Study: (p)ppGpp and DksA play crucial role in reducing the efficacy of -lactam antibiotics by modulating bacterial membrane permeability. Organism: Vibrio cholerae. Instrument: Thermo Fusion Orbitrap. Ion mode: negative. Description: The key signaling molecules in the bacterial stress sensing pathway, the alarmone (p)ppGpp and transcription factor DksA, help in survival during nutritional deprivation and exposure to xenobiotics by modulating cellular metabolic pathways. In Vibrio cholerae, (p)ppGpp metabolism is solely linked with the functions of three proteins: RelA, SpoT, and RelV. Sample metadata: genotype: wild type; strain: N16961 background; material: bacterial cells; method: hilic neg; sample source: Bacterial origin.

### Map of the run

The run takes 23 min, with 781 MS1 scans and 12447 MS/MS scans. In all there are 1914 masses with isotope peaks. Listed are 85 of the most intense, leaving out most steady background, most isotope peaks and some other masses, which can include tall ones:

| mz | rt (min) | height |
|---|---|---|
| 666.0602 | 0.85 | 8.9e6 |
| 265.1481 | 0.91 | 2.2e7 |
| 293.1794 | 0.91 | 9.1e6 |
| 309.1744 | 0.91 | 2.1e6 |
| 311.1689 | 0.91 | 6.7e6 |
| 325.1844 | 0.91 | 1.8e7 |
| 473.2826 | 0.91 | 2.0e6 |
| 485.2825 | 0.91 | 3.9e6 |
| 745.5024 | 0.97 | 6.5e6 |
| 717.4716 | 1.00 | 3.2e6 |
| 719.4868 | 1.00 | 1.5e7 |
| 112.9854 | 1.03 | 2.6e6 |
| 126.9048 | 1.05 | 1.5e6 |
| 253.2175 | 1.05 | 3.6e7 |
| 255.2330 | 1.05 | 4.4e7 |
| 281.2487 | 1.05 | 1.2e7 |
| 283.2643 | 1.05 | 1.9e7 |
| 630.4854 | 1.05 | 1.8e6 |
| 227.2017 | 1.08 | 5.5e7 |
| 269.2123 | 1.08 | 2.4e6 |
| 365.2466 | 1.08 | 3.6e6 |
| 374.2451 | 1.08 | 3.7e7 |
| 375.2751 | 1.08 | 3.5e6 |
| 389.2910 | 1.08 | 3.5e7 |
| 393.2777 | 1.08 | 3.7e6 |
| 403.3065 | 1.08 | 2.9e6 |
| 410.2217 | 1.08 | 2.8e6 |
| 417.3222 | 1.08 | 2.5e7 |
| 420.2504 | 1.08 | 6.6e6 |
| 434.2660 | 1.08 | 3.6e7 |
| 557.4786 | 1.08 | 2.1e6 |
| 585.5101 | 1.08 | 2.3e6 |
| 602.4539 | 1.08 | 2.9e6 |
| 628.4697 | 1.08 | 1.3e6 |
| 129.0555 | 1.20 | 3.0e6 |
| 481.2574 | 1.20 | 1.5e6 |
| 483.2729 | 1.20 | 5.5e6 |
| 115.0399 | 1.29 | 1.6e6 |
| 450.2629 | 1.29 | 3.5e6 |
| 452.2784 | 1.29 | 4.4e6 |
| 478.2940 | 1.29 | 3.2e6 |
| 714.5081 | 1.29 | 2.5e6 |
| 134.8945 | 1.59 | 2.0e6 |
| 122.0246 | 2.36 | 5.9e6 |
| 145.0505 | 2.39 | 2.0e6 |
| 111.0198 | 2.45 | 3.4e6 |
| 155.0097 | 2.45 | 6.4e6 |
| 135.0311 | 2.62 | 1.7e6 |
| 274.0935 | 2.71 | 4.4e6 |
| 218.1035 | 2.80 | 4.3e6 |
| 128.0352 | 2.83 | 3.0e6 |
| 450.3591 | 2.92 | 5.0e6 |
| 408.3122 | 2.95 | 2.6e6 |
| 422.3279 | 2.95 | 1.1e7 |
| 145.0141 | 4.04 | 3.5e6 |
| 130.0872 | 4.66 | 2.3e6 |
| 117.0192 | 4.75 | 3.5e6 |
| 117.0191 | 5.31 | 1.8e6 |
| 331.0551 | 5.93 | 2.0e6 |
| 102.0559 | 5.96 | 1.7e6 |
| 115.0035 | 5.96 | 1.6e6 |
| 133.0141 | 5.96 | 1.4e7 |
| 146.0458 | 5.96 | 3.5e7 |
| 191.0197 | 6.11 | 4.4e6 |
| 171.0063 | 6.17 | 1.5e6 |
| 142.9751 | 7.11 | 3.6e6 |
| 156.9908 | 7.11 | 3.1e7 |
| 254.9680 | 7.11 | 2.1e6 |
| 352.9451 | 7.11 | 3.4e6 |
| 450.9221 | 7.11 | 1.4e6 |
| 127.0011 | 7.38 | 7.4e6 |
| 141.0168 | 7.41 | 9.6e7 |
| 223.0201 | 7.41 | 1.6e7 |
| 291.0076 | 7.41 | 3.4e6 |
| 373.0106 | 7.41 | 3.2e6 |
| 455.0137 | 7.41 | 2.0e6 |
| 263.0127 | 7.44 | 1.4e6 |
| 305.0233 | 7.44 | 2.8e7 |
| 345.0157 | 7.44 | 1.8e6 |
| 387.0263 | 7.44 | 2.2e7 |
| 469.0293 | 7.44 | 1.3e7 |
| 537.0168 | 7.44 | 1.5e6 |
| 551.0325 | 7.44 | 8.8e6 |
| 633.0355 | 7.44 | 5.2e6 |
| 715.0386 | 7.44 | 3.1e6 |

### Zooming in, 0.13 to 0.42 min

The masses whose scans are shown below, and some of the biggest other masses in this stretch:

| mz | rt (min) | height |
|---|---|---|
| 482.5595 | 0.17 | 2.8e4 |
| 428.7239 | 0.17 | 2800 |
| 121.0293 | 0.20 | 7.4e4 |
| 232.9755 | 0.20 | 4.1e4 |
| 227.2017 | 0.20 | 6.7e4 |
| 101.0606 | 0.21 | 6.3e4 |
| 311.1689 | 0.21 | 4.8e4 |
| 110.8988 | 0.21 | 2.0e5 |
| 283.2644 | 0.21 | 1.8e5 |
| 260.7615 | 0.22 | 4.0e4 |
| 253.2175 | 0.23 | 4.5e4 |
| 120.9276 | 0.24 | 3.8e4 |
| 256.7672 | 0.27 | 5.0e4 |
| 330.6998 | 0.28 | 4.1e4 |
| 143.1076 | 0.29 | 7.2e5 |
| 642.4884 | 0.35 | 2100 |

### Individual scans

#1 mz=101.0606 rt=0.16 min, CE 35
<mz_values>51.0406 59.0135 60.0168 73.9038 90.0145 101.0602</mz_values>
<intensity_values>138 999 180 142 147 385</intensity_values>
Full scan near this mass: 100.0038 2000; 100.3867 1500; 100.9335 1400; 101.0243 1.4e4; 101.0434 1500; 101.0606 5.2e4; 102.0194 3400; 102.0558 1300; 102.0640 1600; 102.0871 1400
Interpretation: Ion formula C5H9O2-; adduct and structure open. A better scan would help confirm this. (p = 0.94).
Peak formulas, by exact mass:
59.0135 = C2H3O2- (C3H6 lost)
101.0602 = precursor

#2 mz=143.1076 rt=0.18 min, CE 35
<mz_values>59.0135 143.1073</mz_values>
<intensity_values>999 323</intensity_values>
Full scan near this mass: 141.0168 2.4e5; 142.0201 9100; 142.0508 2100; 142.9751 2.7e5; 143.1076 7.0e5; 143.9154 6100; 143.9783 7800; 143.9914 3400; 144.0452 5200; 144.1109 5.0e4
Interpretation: C8H15O2-; most likely C8H16O2 as [M-H]-. No structure assigned. (p = 0.75).
Peak formulas, by exact mass:
59.0135 = C2H3O2- (C6H12 lost)
143.1073 = precursor
Ranked candidates for C8H16O2 [M-H]-:
Hexyl acetate, CCCCCCOC(C)=O (0.25)
none of these (0.75)

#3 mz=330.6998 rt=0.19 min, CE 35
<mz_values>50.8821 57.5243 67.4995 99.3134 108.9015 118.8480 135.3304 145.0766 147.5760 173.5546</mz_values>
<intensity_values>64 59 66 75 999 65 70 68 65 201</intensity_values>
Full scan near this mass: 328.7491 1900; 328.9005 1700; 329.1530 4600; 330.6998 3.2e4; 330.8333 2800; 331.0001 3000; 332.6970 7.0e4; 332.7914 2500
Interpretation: Reads as inorganic or metal-containing ion. A better scan would help confirm this. (p = 0.78)

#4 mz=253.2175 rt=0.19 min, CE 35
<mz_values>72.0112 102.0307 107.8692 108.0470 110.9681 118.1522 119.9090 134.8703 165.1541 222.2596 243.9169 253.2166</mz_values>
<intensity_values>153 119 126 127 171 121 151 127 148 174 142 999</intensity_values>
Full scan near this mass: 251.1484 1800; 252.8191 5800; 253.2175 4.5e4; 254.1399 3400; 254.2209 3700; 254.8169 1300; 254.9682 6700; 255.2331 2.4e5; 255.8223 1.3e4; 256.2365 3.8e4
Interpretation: Best ion formula, uncertain: C16H29O2-. Much of the strong signal is not assigned to this ion.

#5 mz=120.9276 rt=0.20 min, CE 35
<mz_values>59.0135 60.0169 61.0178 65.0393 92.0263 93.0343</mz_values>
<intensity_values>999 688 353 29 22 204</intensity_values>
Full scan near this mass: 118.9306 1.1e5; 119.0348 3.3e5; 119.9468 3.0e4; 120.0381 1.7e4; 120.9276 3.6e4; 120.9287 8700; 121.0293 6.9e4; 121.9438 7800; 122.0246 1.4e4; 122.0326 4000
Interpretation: No confident match or formula. The spectrum may be mixed.

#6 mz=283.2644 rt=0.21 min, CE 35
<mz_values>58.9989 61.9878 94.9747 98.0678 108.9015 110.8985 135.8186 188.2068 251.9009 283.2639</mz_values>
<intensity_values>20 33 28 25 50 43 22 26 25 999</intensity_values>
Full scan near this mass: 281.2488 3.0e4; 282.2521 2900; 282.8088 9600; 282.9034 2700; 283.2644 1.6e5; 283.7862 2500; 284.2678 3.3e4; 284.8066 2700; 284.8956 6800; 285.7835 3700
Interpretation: Best ion formula, uncertain: C18H35O2-.

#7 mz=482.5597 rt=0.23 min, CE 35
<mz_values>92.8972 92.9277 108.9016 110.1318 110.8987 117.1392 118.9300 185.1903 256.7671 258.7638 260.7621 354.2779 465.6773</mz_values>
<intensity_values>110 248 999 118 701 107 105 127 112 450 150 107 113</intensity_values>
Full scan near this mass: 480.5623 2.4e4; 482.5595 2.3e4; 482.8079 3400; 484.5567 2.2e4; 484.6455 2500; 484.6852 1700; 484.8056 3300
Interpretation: Reads as inorganic or metal-containing ion. (p = 0.80)

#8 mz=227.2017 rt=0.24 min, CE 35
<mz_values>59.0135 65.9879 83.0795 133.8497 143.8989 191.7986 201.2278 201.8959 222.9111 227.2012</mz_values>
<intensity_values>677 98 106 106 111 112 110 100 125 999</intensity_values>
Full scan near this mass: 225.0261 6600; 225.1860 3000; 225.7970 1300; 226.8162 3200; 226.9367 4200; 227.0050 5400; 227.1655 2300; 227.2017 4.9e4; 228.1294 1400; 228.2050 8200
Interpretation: C14H27O2-; most likely C14H28O2 as [M-H]-. No structure assigned.

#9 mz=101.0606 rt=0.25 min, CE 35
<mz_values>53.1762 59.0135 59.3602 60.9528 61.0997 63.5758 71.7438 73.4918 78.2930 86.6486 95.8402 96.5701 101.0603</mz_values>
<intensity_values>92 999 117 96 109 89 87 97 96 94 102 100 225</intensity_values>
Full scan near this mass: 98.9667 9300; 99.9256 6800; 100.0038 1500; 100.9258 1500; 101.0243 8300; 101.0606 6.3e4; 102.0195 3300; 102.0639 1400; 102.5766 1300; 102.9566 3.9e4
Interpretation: Ion formula C5H9O2-; adduct and structure open. A better scan would help confirm this. (p = 0.98).
Peak formulas, by exact mass:
59.0135 = C2H3O2- (C3H6 lost)
101.0603 = precursor

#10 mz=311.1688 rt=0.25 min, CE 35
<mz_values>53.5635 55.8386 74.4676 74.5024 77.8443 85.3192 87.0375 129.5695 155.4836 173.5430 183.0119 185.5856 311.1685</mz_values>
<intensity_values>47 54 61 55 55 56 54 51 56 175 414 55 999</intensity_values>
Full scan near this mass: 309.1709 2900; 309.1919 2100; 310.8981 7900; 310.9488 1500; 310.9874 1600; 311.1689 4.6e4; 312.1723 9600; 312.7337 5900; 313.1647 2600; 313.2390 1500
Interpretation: Ion formula C17H27O3S-; adduct and structure open. A better scan would help confirm this.

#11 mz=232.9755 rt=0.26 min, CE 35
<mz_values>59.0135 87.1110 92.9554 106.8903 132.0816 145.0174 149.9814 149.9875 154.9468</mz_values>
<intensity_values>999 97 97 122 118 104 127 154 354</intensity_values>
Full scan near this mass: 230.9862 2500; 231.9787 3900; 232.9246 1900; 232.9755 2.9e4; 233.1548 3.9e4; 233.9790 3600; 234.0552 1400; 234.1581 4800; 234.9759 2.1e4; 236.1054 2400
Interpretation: Unknown. The spectrum may be mixed.

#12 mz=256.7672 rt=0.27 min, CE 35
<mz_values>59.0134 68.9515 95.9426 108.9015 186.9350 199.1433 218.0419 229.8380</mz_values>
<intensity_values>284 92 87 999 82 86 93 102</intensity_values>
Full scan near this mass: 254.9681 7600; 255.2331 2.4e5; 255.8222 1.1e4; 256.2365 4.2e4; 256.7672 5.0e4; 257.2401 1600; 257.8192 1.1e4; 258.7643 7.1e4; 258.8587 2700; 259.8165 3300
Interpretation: Reads as inorganic or metal-containing ion. (p = 0.65)

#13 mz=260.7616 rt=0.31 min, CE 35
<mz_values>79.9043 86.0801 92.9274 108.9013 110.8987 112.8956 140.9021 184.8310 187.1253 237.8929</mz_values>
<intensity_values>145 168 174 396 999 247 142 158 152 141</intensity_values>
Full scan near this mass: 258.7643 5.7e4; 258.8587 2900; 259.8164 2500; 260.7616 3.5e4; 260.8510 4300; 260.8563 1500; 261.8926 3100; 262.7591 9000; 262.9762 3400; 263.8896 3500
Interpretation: Reads as inorganic or metal-containing ion. A better scan would help confirm this. (p = 0.78)

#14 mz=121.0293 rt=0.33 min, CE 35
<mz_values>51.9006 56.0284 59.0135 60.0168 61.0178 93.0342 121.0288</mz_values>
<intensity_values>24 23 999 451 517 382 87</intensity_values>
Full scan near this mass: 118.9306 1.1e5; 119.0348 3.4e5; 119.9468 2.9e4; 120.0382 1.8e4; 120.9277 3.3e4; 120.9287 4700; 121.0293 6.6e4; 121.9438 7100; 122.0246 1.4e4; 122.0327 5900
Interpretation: C7H5O2-; most likely C7H6O2 as [M-H]-. No structure assigned.

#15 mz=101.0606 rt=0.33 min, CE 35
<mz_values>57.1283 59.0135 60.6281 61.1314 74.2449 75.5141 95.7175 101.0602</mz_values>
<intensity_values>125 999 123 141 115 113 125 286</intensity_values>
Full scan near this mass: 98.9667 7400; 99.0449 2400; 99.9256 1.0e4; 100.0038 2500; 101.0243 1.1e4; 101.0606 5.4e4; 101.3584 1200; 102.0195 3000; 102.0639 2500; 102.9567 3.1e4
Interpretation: Ion formula C5H9O2-; adduct and structure open. A better scan would help confirm this. (p = 0.96).
Peak formulas, by exact mass:
59.0135 = C2H3O2- (C3H6 lost)
101.0602 = precursor

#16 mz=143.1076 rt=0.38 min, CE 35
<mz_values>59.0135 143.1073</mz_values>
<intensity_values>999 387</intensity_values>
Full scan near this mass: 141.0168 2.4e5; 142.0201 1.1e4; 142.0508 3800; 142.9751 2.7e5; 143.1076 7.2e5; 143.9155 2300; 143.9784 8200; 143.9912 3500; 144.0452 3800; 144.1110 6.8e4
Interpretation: C8H15O2-; most likely C8H16O2 as [M-H]-. No structure assigned. A better scan would help confirm this. (p = 0.73).
Peak formulas, by exact mass:
59.0135 = C2H3O2- (C6H12 lost)
143.1073 = precursor
Ranked candidates for C8H16O2 [M-H]-:
Hexyl acetate, CCCCCCOC(C)=O (0.22)
none of these (0.78)

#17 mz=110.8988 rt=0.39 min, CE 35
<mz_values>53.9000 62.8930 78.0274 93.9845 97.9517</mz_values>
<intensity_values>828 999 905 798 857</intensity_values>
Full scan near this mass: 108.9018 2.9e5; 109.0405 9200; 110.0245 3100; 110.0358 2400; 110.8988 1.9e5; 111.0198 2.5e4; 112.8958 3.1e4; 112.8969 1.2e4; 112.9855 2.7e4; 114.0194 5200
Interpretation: Reads as inorganic or metal-containing ion. (p = 0.65)

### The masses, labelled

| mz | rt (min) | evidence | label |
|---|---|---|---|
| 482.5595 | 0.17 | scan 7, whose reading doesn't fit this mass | unknown |
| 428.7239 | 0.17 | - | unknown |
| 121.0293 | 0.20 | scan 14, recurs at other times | probably C7H6O2 [M-H]- (perhaps background, or a peak's tail) |
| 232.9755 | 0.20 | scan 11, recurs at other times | unknown (perhaps background, or a peak's tail) |
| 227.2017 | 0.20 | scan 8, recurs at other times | probably C14H28O2 [M-H]- (perhaps background, or a peak's tail) |
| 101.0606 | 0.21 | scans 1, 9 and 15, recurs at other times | probably C5H9O2- (perhaps background, or a peak's tail) |
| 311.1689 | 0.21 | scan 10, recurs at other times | probably C17H27O3S- (perhaps background, or a peak's tail) |
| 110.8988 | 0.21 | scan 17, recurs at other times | probably an inorganic or metal-containing ion (perhaps background, or a peak's tail) |
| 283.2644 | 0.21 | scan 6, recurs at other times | tentatively C18H35O2- (perhaps background, or a peak's tail) |
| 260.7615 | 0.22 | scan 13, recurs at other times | probably an inorganic or metal-containing ion (perhaps background, or a peak's tail) |
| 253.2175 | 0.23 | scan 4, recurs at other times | tentatively C16H29O2- (the spectrum may be mixed) (perhaps background, or a peak's tail) |
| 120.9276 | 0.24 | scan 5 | unknown |
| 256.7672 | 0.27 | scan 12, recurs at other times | probably an inorganic or metal-containing ion (perhaps background, or a peak's tail) |
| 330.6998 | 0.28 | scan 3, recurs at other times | probably an inorganic or metal-containing ion (perhaps background, or a peak's tail) |
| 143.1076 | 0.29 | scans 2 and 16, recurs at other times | probably C8H16O2 [M-H]- (perhaps background, or a peak's tail) |
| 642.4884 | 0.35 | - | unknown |